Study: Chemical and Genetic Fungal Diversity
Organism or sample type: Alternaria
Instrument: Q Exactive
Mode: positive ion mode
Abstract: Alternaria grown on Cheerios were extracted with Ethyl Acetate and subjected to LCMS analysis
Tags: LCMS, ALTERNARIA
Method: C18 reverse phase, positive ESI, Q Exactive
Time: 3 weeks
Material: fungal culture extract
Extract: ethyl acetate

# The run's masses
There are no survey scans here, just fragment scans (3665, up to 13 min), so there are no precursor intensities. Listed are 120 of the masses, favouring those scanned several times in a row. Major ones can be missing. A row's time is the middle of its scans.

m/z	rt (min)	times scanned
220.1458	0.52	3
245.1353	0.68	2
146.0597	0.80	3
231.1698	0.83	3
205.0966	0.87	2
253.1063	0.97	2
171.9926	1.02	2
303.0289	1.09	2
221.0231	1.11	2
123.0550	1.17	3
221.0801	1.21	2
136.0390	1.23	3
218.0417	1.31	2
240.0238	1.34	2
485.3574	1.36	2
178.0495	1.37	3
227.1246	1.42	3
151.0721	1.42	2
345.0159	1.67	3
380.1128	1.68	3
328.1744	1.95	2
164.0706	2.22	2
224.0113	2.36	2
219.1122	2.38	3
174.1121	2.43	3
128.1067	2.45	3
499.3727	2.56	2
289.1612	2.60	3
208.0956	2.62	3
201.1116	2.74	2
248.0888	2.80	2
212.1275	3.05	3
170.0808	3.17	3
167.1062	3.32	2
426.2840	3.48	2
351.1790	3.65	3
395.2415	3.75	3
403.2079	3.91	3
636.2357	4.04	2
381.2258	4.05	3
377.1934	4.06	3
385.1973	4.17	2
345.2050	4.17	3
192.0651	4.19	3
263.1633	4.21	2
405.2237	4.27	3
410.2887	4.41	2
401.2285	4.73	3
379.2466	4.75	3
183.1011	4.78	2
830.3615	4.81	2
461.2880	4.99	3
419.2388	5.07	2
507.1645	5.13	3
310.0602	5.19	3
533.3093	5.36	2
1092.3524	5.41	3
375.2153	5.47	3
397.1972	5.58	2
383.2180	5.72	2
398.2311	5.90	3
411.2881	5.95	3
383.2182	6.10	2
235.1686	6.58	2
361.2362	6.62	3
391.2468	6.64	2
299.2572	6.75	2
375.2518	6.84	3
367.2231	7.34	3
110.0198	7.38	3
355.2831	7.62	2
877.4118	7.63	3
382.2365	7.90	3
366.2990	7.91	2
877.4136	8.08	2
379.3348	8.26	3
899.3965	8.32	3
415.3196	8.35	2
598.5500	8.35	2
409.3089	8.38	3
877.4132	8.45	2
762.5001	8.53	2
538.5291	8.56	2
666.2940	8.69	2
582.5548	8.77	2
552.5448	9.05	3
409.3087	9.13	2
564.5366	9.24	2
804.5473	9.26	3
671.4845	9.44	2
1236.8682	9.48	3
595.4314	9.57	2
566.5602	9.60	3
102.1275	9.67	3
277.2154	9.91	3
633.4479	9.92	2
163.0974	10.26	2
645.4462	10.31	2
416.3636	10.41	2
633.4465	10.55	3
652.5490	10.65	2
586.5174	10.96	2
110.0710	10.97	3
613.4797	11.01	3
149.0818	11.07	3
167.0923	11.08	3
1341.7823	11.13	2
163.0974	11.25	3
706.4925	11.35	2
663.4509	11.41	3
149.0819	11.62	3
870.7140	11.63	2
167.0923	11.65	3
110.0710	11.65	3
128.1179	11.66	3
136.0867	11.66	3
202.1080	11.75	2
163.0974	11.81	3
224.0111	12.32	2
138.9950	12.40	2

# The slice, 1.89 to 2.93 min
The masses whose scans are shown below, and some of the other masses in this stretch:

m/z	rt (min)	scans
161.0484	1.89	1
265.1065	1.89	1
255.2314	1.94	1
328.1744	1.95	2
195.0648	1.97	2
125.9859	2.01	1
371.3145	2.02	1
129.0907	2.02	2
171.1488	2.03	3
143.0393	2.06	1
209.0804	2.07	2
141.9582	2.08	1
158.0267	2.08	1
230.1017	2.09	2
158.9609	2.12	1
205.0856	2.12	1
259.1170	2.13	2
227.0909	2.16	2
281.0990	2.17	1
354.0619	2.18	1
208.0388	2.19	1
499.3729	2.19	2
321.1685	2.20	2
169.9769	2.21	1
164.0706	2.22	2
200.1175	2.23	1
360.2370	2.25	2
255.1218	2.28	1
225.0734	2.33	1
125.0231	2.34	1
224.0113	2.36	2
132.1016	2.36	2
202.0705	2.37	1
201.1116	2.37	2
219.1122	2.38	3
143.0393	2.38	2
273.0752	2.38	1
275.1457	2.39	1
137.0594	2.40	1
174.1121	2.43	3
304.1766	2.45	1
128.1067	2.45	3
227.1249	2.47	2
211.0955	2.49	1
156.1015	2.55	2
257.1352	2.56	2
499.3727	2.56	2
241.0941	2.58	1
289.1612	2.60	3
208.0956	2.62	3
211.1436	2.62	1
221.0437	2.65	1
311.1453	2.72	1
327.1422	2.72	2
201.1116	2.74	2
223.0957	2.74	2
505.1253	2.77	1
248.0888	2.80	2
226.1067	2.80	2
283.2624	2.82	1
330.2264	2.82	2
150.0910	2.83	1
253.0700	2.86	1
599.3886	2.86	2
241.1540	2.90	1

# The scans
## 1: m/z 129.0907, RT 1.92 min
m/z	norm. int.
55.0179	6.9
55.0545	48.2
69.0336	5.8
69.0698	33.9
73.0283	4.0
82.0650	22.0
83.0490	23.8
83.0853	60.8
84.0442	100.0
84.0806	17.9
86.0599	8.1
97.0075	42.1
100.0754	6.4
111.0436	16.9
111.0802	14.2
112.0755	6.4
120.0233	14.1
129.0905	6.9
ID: Neutral losses: H2O to 111.0802, CH2O2 to 83.0853, C2H6O to 83.0490, C2H4O2 to 69.0698. Small ions: 111.0802 C7H11O+, 100.0754 C5H10NO+, 86.0599 C4H8NO+, 84.0806 C5H10N+, 84.0442 C4H6NO+, 83.0853 C6H11+, 83.0490 C5H7O+, 82.0650 C5H8N+, 69.0698 C5H9+, 69.0336 C4H5O+, 55.0545 C4H7+, 55.0179 C3H3O+.

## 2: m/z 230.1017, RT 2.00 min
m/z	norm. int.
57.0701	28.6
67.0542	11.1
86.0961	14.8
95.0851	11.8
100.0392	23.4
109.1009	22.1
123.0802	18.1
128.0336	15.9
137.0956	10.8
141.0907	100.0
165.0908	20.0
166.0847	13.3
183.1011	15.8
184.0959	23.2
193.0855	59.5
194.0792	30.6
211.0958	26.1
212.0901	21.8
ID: C10H16NO5+; most likely C10H15NO5 as [M+H]+. No structure assigned. (p = 0.77).
Annotated peaks:
- 184.0959 C9H14NO3+ (loss of CH2O2)
- 141.0907 C8H13O2+ (loss of C2H3NO3)
- 137.0956 C9H13O+ (loss of CH3NO4)
- 128.0336 C5H6NO3+
- 123.0802 C8H11O+
- 109.1009 C8H13+
- 100.0392 C4H6NO2+
- 95.0851 C7H11+
- 86.0961 C5H12N+
- 67.0542 C5H7+
- 57.0701 C4H9+

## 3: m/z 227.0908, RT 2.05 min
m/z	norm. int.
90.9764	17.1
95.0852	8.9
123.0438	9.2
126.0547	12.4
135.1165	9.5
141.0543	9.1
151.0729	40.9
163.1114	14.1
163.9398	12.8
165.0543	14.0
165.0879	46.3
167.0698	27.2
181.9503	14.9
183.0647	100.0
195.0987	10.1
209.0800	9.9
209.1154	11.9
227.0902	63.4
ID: C11H15O5+; most likely C11H14O5 as [M+H]+. No structure assigned.

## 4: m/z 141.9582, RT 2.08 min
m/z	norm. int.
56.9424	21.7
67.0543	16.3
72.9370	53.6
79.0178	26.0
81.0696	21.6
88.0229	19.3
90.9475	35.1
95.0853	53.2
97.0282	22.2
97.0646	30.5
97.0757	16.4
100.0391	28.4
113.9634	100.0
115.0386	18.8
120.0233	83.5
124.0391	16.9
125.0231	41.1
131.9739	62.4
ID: Neutral losses: CO to 113.9634.

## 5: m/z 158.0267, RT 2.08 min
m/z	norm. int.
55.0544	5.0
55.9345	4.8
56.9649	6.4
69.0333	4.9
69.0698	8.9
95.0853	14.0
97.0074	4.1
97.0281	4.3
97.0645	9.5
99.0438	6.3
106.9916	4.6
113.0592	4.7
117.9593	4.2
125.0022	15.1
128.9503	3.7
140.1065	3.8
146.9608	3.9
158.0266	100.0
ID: Tentative composition C6H8NO2S+. The call may need more than this one scan.

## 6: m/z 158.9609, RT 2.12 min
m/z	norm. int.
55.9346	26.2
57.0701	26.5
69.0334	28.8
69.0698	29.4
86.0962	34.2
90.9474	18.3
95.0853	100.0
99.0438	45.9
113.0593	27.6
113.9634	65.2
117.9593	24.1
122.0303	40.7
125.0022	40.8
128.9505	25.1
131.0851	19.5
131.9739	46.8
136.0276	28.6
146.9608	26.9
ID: Likely iron adduct ion: FeC3H5NO3+. (p = 0.96)

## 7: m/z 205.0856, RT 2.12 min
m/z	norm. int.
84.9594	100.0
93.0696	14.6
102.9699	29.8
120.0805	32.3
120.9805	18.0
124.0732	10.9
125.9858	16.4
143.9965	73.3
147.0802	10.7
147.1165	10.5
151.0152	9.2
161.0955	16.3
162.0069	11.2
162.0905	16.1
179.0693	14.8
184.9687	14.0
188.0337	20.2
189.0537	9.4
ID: Neutral losses: CO2 to 161.0955. Small ions: 93.0696 C7H9+.

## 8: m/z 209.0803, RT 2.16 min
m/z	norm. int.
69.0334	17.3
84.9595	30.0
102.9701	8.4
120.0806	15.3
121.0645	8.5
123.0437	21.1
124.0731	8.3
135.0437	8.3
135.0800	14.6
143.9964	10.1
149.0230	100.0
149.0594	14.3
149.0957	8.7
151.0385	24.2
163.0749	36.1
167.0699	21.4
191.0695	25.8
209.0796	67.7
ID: Neutral losses: H2O to 191.0695, C2H2O to 167.0699, CH2O2 to 163.0749, C2H2O3 to 135.0800. Small ions: 167.0699 C9H11O3+, 149.0957 C10H13O+, 135.0800 C9H11O+, 123.0437 C7H7O2+, 121.0645 C8H9O+, 69.0334 C4H5O+.

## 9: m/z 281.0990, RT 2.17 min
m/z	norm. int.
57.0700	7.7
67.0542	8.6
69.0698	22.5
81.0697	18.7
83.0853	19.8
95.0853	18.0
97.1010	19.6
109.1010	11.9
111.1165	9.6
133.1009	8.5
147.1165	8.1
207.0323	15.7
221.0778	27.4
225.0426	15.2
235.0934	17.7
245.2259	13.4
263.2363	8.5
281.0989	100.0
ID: C12H18NaO6+; most likely C12H18O6 as [M+Na]+. No structure assigned. (p = 0.80).
Annotated peaks:
- 281.0989 C12H18NaO6+ precursor
- 235.0934 C11H16NaO4+ (loss of CH2O2)
- 221.0778 C10H14NaO4+ (loss of C2H4O2)
- 133.1009 C10H13+
- 111.1165 C8H15+
- 109.1010 C8H13+
- 97.1010 C7H13+
- 95.0853 C7H11+
- 83.0853 C6H11+
- 81.0697 C6H9+
- 69.0698 C5H9+
- 67.0542 C5H7+
- 57.0700 C4H9+

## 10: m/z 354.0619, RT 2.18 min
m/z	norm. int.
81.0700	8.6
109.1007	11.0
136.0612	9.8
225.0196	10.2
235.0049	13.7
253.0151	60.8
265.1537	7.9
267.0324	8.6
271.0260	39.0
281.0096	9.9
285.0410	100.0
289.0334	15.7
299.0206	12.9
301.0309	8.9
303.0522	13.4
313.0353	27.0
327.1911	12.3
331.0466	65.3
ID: Likely iron adduct ion: FeC14H20NO6+. (p = 0.60)

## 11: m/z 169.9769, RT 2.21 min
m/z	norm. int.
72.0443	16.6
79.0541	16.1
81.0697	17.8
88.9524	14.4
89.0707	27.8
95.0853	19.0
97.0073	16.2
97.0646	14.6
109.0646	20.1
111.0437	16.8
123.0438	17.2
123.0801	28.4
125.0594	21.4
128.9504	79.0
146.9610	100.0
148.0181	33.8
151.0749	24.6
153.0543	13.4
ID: Unassigned.

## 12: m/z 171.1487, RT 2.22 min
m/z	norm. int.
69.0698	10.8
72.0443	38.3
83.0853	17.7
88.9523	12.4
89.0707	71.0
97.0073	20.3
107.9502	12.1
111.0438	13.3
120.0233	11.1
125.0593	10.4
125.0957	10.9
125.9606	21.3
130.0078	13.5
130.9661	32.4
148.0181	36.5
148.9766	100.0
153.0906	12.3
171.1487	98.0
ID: C9H19N2O+; most likely C9H18N2O as [M+H]+. No structure assigned. Much of the strong signal is not assigned to this ion.

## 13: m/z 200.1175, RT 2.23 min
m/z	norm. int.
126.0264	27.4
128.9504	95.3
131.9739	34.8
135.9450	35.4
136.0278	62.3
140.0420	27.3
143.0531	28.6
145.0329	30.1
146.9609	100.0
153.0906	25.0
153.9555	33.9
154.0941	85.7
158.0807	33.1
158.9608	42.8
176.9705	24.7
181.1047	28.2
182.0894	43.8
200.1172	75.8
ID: No annotation.

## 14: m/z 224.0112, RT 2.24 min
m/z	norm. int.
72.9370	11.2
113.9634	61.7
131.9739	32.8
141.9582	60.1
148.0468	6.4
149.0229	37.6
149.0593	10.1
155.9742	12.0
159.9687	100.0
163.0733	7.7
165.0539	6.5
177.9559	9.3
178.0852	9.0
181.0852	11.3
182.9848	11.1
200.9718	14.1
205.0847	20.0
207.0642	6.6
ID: Likely iron adduct ion: FeC7H10N3O2+. (p = 0.88)

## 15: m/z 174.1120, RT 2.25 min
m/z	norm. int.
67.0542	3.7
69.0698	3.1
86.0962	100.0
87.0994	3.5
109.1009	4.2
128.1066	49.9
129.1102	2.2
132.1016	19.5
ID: Tentatively N-acetyl-l-leucine, CC(=O)NC(CC(C)C)C(=O)O or a related isomer (C8H15NO3, [M+H]+). (p = 0.64).
Annotated peaks:
- 132.1016 C6H14NO2+ (loss of C2H2O)
- 128.1066 C7H14NO+ (loss of CH2O2)
- 86.0962 C5H12N+ (loss of C3H4O3)

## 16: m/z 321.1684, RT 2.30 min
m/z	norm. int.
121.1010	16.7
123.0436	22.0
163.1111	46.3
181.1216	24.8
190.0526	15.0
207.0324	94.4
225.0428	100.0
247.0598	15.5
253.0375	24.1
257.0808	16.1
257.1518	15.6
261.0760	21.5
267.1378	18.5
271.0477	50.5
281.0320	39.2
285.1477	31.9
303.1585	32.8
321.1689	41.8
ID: Ion formula C18H25O5+; adduct and structure open. A better scan would help confirm this. Much of the strong signal is not assigned to this ion.

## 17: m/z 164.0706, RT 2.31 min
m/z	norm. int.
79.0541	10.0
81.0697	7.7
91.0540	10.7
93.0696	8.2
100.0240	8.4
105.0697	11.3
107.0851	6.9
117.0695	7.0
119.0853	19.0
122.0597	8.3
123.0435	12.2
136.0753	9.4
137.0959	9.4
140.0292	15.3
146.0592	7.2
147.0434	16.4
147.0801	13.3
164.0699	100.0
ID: Tentative composition C9H10NO2+. (p = 0.78).
Annotated peaks:
- 164.0699 C9H10NO2+ precursor
- 147.0434 C9H7O2+ (loss of NH3)
- 146.0592 C9H8NO+ (loss of H2O)
- 136.0753 C8H10NO+ (loss of CO)
- 123.0435 C7H7O2+ (loss of C2H3N)
- 122.0597 C7H8NO+ (loss of C2H2O)
- 105.0697 C8H9+ (loss of CHNO2)
- 93.0696 C7H9+ (loss of C2HNO2)
- 91.0540 C7H7+ (loss of C2H3NO2)
- 81.0697 C6H9+ (loss of C3HNO2)
- 79.0541 C6H7+ (loss of C3H3NO2)

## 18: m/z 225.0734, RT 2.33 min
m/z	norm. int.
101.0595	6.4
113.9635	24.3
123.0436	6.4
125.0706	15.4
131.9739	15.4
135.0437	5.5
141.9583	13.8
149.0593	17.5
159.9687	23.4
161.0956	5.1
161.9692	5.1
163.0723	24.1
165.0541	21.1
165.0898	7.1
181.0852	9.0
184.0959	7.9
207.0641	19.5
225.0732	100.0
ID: Tentative composition C9H14NaO5+.

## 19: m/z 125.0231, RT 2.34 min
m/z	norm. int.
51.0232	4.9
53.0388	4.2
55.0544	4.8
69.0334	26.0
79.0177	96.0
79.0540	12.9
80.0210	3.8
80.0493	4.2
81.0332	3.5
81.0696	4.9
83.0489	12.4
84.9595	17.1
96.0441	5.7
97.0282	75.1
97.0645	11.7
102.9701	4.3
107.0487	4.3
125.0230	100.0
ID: C6H5O3+; most likely C6H4O3 as [M+H]+. No structure assigned. (p = 0.76).
Annotated peaks:
- 125.0230 C6H5O3+ precursor
- 97.0282 C5H5O2+ (loss of CO)
- 79.0177 C5H3O+ (loss of CH2O2)
- 69.0334 C4H5O+ (loss of C2O2)
- 53.0388 C4H5+ (loss of C2O3)
- 51.0232 C4H3+ (loss of C2H2O3)
Structure candidates for C6H4O3 [M+H]+, most likely first:
- 2,5-Furandicarboxaldehyde, O=Cc1ccc(C=O)o1 (9%)
- 6-oxopyran-3-carbaldehyde, O=Cc1ccc(=O)oc1 (4%)
- 2-(5-oxofuran-2-ylidene)acetaldehyde, O=CC=C1C=CC(=O)O1 (4%)
- 7,8-dioxabicyclo[4.2.0]octa-1,3,5-trien-2-ol, Oc1cccc2ooc12 (3%)
- none of these (80%)

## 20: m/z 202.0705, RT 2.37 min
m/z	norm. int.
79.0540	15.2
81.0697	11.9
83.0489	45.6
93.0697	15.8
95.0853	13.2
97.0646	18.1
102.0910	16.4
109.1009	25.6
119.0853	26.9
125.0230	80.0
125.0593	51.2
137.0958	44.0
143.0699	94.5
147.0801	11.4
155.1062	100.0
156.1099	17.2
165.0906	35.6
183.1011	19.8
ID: Tentative composition C8H12NO5+. (p = 0.59).
Annotated peaks:
- 143.0699 C7H11O3+ (loss of CHNO2)
- 125.0593 C7H9O2+ (loss of CH3NO3)
- 125.0230 C6H5O3+ (loss of C2H7NO2)
- 97.0646 C6H9O+
- 95.0853 C7H11+
- 93.0697 C7H9+
- 83.0489 C5H7O+
- 81.0697 C6H9+
- 79.0540 C6H7+

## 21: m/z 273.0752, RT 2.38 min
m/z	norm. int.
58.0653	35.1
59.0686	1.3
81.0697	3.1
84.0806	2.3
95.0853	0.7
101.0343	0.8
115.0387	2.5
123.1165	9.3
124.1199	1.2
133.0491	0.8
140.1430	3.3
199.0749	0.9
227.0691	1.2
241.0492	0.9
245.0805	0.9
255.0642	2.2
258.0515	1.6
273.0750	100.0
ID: Tentative composition C15H13O5+.

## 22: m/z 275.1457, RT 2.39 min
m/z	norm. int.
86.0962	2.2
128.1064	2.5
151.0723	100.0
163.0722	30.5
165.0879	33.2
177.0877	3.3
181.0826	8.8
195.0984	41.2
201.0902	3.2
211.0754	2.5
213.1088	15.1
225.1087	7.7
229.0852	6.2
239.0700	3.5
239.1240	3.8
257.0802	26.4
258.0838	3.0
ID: Tentative composition C9H19N6O4+. (p = 0.61).
Annotated peaks:
- 225.1087 C8H13N6O2+
- 213.1088 C7H13N6O2+ (loss of C2H6O2)
- 195.0984 C7H11N6O+
- 181.0826 C6H9N6O+
- 165.0879 C6H9N6+
- 163.0722 C6H7N6+
Structure candidates for C9H18N6O4 [M+H]+, most likely first:
- COCN(CO)c1nc(N)nc(N(CO)COC)n1 (in silico) (9%)
- COCN(COC)c1nc(N)nc(N(CO)CO)n1 (7%)
- COCNc1nc(NCOC)nc(N(CO)CO)n1 (4%)
- none of these (80%)

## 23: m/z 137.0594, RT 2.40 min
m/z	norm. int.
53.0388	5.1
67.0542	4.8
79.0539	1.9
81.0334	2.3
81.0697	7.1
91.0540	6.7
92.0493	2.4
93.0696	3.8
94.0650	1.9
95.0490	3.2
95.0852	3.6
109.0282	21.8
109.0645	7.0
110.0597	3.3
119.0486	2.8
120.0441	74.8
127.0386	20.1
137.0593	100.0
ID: Ion formula C8H9O2+; adduct and structure open.

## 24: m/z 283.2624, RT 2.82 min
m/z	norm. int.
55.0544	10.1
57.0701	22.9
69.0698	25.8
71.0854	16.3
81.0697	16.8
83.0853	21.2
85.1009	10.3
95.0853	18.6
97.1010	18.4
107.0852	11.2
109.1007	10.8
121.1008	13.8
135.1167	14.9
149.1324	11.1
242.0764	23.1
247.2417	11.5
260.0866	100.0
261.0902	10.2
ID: Ion formula C18H35O2+; adduct and structure open. (p = 1.00). Class: Fatty Acyls.
Annotated peaks:
- 247.2417 C18H31+ (loss of 2 H2O)
- 149.1324 C11H17+
- 135.1167 C10H15+
- 109.1007 C8H13+
- 107.0852 C8H11+
- 97.1010 C7H13+
- 95.0853 C7H11+
- 85.1009 C6H13+
- 83.0853 C6H11+
- 81.0697 C6H9+
- 71.0854 C5H11+
- 69.0698 C5H9+
- 57.0701 C4H9+
- 55.0544 C4H7+

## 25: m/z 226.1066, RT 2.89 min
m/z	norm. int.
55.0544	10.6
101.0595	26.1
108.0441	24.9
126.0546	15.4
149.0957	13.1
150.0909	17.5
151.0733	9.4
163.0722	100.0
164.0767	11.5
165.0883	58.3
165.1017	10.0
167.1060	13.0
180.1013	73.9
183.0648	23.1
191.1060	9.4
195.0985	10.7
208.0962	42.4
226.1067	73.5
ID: C11H16NO4+; most likely C11H15NO4 as [M+H]+. No structure assigned. (p = 0.92).
Annotated peaks:
- 226.1067 C11H16NO4+ precursor
- 208.0962 C11H14NO3+ (loss of H2O)
- 183.0648 C9H11O4+ (loss of C2H5N)
- 180.1013 C10H14NO2+ (loss of CH2O2)
- 167.1060 C10H15O2+ (loss of CHNO2)
- 150.0909 C9H12NO+ (loss of C2H4O3)
- 149.0957 C10H13O+ (loss of CH3NO3)
- 126.0546 C6H8NO2+
- 108.0441 C6H6NO+
- 101.0595 C5H9O2+
- 55.0544 C4H7+
Structure candidates for C11H15NO4 [M+H]+, most likely first:
- 5-[2-formyl-5-(hydroxymethyl)pyrrol-1-yl]pentanoic acid, O=Cc1ccc(CO)n1CCCCC(=O)O (in silico) (11%)
- none of these (89%)

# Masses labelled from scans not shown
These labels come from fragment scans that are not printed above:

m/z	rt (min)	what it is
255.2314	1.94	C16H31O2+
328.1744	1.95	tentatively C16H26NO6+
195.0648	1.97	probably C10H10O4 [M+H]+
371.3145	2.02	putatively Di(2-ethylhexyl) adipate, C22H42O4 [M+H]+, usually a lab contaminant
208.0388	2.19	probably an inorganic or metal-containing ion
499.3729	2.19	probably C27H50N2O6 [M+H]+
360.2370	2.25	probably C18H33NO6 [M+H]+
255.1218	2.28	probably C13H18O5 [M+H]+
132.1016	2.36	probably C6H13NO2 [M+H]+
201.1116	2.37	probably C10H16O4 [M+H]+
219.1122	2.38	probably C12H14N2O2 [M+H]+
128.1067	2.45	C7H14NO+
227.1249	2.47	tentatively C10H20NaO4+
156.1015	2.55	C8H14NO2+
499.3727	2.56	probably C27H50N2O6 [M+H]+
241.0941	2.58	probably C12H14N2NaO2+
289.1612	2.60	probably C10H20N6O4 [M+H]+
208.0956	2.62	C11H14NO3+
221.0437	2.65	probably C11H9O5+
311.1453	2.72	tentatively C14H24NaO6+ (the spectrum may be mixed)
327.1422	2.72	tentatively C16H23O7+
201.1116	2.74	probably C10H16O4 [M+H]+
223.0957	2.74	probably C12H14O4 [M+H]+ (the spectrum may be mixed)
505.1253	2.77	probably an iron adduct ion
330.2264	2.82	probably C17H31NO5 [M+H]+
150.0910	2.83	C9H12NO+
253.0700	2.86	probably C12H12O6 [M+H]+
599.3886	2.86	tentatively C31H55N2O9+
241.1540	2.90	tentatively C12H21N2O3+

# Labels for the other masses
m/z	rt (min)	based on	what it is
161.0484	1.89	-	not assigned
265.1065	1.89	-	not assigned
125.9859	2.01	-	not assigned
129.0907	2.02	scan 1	not assigned
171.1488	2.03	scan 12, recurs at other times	probably C9H18N2O [M+H]+ (the spectrum may be mixed) (perhaps background, or a peak's tail)
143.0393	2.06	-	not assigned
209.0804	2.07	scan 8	not assigned
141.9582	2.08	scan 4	not assigned
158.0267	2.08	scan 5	tentatively C6H8NO2S+
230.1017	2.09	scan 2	probably C10H15NO5 [M+H]+
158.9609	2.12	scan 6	probably an iron adduct ion
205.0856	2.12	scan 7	not assigned
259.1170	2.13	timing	probably [M+H]+ of the molecule that gives 281.0990 (C12H18O6)
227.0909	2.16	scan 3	probably C11H14O5 [M+H]+
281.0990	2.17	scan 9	probably C12H18O6 [M+Na]+
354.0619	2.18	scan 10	probably an iron adduct ion
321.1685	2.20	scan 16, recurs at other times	probably C18H25O5+ (the spectrum may be mixed) (perhaps background, or a peak's tail)
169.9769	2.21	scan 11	not assigned
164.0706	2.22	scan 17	tentatively C9H10NO2+
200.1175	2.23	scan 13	not assigned
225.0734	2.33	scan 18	tentatively C9H14NaO5+
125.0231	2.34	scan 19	probably C6H4O3 [M+H]+
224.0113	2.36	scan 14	probably an iron adduct ion
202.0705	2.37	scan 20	tentatively C8H12NO5+
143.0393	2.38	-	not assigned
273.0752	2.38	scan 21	tentatively C15H13O5+
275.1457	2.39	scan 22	tentatively C9H19N6O4+
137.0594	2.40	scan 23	probably C8H9O2+
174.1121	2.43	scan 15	tentatively N-acetyl-l-leucine or an isomer, C8H15NO3 [M+H]+
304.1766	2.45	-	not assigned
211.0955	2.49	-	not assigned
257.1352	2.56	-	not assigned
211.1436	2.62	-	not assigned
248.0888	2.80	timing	probably [M+Na]+ of the molecule that gives 226.1067 (C11H15NO4)
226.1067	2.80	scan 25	probably C11H15NO4 [M+H]+
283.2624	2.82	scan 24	C18H35O2+

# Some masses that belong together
- At 2.17 min, 2 masses probably come from one molecule, C12H18O6: 281.0990 [M+Na]+ and 259.1170 [M+H]+.
- At 2.80 min, 2 masses probably come from one molecule, C11H15NO4: 226.1067 [M+H]+ and 248.0888 [M+Na]+.